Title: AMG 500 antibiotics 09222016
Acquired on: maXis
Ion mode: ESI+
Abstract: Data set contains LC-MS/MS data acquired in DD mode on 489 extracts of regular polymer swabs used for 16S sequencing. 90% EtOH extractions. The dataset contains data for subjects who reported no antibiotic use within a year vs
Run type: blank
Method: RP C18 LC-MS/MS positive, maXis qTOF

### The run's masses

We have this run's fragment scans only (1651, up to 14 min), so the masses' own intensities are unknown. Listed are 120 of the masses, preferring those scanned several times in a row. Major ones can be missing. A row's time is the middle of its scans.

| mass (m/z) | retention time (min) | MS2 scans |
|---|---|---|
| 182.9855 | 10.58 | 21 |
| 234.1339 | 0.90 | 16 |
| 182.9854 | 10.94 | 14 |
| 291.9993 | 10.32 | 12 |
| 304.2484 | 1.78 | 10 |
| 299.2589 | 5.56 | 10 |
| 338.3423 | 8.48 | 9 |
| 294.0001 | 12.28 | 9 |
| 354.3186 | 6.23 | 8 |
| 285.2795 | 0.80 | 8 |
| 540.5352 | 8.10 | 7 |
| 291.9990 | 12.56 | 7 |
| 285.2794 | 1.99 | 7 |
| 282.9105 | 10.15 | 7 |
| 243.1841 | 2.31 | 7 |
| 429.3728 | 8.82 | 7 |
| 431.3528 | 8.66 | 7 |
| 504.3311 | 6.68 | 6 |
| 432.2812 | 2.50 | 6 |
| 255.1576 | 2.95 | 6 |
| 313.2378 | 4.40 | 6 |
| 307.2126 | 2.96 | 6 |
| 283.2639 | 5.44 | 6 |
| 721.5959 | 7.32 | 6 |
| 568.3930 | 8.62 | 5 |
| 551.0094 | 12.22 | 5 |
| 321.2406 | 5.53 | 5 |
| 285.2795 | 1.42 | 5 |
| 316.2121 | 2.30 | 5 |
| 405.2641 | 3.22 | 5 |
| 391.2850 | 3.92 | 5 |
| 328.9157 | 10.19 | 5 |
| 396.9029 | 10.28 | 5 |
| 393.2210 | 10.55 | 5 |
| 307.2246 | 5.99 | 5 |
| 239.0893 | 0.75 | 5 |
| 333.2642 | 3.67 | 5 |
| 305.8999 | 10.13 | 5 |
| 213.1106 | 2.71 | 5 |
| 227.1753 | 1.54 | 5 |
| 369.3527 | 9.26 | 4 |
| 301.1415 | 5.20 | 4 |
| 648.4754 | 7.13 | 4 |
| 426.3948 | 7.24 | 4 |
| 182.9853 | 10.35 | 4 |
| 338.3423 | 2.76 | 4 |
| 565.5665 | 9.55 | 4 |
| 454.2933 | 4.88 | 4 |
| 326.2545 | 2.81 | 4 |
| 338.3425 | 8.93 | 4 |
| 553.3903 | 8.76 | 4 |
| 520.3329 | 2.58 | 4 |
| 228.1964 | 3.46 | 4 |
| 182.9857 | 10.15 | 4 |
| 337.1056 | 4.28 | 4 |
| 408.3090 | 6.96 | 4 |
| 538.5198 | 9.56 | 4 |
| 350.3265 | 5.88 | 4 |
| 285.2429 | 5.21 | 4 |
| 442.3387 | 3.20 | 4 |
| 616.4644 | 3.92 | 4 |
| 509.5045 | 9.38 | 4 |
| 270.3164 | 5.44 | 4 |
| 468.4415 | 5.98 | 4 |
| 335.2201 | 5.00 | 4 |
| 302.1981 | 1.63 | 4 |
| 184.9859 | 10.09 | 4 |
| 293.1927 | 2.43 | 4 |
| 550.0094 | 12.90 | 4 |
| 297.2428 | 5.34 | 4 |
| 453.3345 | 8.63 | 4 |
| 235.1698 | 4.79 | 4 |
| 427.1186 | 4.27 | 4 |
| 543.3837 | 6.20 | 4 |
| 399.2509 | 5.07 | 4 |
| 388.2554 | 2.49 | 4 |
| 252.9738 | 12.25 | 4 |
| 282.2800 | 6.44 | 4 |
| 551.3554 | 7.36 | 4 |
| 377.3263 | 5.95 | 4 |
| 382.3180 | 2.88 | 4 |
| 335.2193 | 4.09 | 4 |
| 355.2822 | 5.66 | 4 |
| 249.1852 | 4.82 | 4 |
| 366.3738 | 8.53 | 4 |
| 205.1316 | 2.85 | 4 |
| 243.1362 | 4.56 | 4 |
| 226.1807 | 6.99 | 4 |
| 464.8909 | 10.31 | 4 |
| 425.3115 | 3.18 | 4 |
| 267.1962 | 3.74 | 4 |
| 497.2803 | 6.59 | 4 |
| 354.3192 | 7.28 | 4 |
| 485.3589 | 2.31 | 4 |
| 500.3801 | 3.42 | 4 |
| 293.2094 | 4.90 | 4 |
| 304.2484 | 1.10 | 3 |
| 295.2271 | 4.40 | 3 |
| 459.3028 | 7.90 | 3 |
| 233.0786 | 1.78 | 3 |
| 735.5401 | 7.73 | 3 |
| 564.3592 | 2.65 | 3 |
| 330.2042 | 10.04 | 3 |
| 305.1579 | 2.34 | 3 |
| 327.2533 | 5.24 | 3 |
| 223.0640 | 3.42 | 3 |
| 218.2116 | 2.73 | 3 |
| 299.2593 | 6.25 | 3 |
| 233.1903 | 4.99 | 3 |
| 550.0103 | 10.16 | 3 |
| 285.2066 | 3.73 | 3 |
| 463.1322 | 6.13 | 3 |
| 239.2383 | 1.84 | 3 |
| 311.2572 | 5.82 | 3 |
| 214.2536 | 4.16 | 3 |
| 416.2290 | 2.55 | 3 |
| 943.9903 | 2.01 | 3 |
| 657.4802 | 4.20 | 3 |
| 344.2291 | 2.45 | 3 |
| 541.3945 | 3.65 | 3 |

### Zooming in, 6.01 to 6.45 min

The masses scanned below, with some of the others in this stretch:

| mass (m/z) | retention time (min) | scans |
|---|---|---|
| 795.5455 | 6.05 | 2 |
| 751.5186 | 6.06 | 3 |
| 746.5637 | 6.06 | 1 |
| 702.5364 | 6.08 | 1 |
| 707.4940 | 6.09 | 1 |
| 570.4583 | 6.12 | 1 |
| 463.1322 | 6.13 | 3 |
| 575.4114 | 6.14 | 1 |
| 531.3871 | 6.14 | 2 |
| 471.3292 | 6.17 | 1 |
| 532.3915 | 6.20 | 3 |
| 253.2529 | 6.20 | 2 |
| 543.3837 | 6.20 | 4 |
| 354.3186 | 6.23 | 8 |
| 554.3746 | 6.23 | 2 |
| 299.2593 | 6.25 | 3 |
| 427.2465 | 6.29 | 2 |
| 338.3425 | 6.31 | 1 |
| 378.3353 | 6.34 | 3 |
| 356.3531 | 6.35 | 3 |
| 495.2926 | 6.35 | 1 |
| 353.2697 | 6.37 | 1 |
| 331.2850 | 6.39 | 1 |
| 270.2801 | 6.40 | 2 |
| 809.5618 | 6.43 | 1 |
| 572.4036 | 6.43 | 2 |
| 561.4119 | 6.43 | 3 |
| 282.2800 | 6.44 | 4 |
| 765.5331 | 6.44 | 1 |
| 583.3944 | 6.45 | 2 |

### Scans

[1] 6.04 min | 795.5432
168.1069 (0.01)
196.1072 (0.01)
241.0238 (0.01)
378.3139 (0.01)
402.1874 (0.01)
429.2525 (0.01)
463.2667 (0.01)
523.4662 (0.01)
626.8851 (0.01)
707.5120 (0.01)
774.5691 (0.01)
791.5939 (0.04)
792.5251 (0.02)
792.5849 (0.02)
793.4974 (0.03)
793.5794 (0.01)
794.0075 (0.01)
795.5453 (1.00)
No formula scored well. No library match.

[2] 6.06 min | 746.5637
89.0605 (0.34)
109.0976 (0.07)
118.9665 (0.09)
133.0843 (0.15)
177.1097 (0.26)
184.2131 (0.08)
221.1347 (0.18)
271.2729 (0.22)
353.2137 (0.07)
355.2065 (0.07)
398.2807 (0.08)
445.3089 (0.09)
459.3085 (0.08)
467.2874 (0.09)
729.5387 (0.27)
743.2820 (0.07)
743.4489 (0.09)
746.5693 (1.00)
Mass differences fit NH3 to 729.5387. Small ions: 89.0605 C4H9O2+. No formula scored well. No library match.

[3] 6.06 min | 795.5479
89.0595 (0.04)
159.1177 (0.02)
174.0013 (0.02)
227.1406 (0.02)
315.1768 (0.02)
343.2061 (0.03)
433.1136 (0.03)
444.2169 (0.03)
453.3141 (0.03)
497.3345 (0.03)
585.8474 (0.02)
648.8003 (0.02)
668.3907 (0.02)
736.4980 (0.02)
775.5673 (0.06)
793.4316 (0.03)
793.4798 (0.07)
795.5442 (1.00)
Small ions: 159.1177 C12H15+, 89.0595 C4H9O2+. No formula scored well. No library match.

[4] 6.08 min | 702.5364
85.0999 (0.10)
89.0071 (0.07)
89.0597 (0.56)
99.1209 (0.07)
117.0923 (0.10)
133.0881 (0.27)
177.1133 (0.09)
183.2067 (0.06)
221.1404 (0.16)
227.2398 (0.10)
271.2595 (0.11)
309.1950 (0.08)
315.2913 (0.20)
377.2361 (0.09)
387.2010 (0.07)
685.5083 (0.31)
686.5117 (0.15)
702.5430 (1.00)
Mass differences fit NH3 to 685.5083. Small ions: 89.0597 C4H9O2+. No formula scored well. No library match.

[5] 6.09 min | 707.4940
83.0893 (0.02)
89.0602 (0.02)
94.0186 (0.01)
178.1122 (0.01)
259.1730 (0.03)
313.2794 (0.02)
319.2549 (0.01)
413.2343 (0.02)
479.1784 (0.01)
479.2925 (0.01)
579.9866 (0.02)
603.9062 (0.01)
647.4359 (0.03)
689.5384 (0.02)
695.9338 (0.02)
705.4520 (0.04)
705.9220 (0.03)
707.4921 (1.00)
Best ion formula, uncertain: C35H72NaO12+. This ion alone may not settle the call.

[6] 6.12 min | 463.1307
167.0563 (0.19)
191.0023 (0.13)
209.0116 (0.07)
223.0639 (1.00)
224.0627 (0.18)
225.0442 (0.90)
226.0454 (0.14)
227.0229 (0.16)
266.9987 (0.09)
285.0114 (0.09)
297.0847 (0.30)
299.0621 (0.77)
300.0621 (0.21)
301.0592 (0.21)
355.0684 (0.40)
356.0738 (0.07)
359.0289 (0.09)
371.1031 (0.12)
Likely siloxane background ion.

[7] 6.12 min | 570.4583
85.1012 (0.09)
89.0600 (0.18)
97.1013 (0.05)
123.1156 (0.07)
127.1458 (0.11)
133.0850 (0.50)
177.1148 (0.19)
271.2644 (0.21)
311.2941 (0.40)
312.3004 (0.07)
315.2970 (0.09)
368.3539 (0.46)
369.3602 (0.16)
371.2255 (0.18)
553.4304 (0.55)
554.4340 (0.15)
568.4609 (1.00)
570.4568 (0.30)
Ion C29H64NO9+, likely [M+NH4]+ of C29H60O9; structure open. Likely class: Organooxygen compounds. A better scan would help confirm this.
Ranked candidates for C29H60O9 [M+NH4]+: 0.27 CCCCCCCCCCCCCOCCOCCOCCOCCOCCOCCOCCOCCO; 0.06 CC(C)CCCCCCCCCCOCCOCCOCCOCCOCCOCCOCCOCCO; 0.67 something else
Peak formulas, by exact mass: 85.1012: C6H13+; 89.0600: C4H9O2+; 97.1013: C7H13+; 133.0850: C6H13O3+; 177.1148: C11H15NO+•; 271.2644: C17H35O2+; 311.2941: C20H39O2+; 371.2255: C16H35O9+ (C13H29N lost); 553.4304: C29H61O9+ (NH3 lost); 570.4568: precursor

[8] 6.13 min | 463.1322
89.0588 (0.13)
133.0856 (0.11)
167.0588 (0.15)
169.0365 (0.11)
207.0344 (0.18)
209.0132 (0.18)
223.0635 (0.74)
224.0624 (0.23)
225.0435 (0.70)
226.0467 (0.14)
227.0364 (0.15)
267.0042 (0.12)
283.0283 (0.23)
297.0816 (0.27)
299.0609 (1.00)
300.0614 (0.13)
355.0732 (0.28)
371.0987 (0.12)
Likely siloxane background ion.

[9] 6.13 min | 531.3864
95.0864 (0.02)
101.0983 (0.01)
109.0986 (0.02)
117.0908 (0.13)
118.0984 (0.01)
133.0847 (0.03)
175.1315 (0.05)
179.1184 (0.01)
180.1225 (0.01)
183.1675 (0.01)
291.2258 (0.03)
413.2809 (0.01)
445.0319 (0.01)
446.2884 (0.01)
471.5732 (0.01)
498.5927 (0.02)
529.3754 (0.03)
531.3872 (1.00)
Best ion formula, uncertain: C27H56NaO8+. This ion alone may not settle the call.

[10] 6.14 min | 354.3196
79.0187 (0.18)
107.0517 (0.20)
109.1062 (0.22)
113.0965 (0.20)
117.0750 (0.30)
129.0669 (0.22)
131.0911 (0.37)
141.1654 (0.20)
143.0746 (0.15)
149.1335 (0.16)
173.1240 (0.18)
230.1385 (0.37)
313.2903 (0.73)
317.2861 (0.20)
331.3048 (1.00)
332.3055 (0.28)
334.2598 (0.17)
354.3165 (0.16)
Small ions: 113.0965 C7H13O+, 79.0187 C5H3O+. No formula scored well. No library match.

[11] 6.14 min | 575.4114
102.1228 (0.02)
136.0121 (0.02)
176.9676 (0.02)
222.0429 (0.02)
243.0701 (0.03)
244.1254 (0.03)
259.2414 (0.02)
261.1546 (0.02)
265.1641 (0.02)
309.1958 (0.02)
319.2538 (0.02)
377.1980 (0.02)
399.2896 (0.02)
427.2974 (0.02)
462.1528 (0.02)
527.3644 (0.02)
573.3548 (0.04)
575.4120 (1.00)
Comes out with scan 7, and the two masses fit one molecule, C29H60O9, as [M+NH4]+ there and [M+Na]+ here. The ion is then C29H60NaO9+.

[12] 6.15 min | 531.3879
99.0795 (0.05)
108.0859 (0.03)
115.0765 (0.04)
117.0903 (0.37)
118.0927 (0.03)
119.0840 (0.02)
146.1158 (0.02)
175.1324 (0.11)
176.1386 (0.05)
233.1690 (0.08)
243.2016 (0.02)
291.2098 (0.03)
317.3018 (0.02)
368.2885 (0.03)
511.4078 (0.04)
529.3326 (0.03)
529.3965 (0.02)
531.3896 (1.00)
Ion C27H56NaO8+, likely [M+Na]+ of C27H56O8; structure open. This ion alone may not settle the call.
Peak formulas, by exact mass: 99.0795: C6H11O+; 117.0903: C6H13O2+; 175.1324: C9H19O3+; 531.3896: precursor

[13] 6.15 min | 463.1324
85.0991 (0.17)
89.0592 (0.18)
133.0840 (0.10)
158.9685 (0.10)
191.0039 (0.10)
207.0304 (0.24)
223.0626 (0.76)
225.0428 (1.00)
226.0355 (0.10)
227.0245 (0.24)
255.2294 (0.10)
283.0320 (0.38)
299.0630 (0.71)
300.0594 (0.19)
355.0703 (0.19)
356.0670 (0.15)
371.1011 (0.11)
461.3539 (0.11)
Likely siloxane background ion.

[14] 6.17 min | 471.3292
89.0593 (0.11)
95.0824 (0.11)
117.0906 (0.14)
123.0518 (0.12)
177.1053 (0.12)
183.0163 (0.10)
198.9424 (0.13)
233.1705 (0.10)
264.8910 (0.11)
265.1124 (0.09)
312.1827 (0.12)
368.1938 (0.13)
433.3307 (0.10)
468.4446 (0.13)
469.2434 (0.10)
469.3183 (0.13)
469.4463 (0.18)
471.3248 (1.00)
Small ions: 89.0593 C4H9O2+. No formula scored well. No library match.

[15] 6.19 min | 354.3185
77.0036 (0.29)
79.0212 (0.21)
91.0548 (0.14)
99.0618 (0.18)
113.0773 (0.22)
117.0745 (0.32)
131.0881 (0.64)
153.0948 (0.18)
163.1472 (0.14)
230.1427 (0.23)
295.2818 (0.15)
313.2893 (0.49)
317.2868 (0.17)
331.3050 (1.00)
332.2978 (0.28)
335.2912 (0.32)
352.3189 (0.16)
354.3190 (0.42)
Small ions: 91.0548 C7H7+. No formula scored well. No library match.

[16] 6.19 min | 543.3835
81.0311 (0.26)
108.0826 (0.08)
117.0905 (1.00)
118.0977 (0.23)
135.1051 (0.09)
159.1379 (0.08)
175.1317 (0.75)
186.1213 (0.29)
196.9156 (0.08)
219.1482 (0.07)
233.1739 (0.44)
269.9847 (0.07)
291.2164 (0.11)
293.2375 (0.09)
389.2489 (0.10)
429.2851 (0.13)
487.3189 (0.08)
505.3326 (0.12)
Best ion formula, uncertain: C28H56NaO8+. This ion alone may not settle the call.
Peak formulas, by exact mass: 81.0311: C3H6NaO+; 117.0905: C6H13O2+; 159.1379: C9H19O2+; 175.1317: C9H19O3+; 233.1739: C12H25O4+; 291.2164: C15H31O5+; 389.2489: C18H38NaO7+ (C10H18O lost)

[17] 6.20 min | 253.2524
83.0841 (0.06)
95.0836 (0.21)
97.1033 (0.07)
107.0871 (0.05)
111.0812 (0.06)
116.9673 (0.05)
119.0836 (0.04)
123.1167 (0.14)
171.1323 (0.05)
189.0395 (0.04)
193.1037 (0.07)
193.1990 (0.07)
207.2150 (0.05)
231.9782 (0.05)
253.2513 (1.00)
Small ions: 123.1167 C9H15+, 111.0812 C7H11O+. No formula scored well. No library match.

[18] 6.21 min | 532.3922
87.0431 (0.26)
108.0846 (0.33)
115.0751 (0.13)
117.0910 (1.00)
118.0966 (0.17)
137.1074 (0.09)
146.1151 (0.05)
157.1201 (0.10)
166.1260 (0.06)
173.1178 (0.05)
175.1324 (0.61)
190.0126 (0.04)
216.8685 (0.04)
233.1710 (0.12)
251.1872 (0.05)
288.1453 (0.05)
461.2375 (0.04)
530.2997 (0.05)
Small ions: 173.1178 C9H17O3+, 137.1074 C8H13N2+, 87.0431 C4H7O2+. No formula scored well. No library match.

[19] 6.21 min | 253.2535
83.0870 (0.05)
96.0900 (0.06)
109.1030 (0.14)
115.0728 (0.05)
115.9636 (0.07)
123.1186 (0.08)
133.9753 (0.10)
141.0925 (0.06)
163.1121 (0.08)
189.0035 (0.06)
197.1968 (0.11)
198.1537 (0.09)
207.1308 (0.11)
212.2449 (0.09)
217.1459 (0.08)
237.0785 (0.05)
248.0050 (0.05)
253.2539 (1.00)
Best ion formula, uncertain: C17H33O+. May be an in-source fragment.

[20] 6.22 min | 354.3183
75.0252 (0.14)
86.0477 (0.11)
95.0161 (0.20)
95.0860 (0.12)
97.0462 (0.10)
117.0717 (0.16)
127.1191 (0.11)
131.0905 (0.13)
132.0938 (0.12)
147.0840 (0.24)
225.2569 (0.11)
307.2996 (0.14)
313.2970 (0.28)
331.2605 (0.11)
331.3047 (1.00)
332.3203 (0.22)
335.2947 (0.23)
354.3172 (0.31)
Small ions: 95.0860 C7H11+. No formula scored well. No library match.

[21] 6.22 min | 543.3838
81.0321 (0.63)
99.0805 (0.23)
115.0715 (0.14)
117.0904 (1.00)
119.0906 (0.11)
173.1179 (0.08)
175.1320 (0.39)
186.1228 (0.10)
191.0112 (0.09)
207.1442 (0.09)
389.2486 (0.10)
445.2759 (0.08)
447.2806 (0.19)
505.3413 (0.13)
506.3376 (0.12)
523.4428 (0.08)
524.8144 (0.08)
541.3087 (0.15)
Best ion formula, uncertain: C28H56NaO8+. This ion alone may not settle the call.
Peak formulas, by exact mass: 81.0321: C3H6NaO+; 99.0805: C6H11O+; 117.0904: C6H13O2+; 173.1179: C9H17O3+; 175.1320: C9H19O3+; 389.2486: C18H38NaO7+ (C10H18O lost); 445.2759: C21H42NaO8+ (C7H14 lost)

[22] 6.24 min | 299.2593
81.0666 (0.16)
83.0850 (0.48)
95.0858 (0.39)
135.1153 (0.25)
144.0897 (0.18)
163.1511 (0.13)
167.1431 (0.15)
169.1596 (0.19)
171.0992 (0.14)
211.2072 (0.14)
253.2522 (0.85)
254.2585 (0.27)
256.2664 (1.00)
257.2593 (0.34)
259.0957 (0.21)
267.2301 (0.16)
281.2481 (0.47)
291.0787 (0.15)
Best ion formula, uncertain: C18H35O3+.

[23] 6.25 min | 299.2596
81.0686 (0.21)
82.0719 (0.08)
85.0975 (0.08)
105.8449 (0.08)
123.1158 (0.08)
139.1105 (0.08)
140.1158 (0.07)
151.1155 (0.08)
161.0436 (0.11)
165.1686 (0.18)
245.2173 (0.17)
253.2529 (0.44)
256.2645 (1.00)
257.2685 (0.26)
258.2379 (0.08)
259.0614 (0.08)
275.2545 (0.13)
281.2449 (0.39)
Best ion formula, uncertain: C18H35O3+. Much of the strong signal is not assigned to this ion.

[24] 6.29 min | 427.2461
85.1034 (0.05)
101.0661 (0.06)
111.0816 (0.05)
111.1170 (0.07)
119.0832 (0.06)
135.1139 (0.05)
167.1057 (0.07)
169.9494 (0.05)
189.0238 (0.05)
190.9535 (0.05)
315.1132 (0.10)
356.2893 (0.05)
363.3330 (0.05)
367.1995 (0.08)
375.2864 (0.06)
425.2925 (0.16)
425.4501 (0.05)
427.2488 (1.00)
Small ions: 111.1170 C8H15+. No formula scored well. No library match.

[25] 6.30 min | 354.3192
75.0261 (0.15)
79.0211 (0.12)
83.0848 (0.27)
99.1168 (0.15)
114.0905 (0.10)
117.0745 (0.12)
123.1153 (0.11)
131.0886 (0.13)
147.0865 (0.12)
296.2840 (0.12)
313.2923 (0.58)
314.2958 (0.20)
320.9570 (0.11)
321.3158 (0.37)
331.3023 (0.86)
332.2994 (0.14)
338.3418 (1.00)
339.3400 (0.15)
Small ions: 99.1168 C7H15+, 83.0848 C6H11+. No formula scored well. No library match.

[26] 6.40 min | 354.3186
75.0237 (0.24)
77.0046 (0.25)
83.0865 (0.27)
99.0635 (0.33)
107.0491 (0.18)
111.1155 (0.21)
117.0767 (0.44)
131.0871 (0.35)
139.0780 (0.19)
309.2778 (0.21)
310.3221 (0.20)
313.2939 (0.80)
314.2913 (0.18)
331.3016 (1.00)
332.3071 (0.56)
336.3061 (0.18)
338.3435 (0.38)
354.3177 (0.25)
Small ions: 83.0865 C6H11+. No formula scored well. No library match.

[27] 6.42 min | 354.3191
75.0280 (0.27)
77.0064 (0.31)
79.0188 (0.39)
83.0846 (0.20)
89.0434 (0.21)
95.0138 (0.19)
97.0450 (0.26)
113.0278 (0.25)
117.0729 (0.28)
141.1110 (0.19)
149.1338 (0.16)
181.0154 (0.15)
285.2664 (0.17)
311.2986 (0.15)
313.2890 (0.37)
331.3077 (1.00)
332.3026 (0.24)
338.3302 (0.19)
Small ions: 95.0138 C5H3O2+, 83.0846 C6H11+, 79.0188 C5H3O+. No formula scored well. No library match.

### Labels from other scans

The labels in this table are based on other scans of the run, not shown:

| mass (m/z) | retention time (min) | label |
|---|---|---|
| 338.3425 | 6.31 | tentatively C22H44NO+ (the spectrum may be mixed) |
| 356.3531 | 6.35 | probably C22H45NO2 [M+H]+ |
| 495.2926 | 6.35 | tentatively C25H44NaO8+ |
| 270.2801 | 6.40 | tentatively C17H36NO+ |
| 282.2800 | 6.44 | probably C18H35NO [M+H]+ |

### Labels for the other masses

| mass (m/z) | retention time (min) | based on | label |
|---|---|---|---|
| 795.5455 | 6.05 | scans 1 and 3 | unknown |
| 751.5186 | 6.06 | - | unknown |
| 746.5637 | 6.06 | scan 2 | unknown |
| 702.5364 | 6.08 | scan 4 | unknown |
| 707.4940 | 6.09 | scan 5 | tentatively C35H72NaO12+ |
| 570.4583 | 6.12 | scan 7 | probably C29H60O9 [M+NH4]+ |
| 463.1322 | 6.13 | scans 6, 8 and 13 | probably a siloxane background ion |
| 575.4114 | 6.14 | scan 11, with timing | probably [M+Na]+ of the molecule that gives 570.4583 (C29H60O9) |
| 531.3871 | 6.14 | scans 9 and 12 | probably C27H56O8 [M+Na]+ |
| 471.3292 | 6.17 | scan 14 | unknown |
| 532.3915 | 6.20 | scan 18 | unknown |
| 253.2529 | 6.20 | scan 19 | tentatively C17H33O+ |
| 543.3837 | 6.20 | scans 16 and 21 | tentatively C28H56NaO8+ |
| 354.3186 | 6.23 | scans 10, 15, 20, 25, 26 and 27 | unknown |
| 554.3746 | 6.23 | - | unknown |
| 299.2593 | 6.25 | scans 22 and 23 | tentatively C18H35O3+ |
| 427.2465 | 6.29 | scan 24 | unknown |
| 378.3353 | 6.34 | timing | probably [M+Na]+ of the molecule that gives 356.3531 (C22H45NO2) |
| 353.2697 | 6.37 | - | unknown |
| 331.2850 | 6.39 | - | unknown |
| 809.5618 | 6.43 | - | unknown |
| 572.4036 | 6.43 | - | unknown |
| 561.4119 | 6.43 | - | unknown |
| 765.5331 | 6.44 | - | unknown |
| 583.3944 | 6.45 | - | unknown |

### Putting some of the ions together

- At 6.12 min, 2 masses probably come from one molecule, C29H60O9: 570.4583 [M+NH4]+ and 575.4114 [M+Na]+.
- At 6.35 min, 2 masses probably come from one molecule, C22H45NO2: 356.3531 [M+H]+ and 378.3353 [M+Na]+.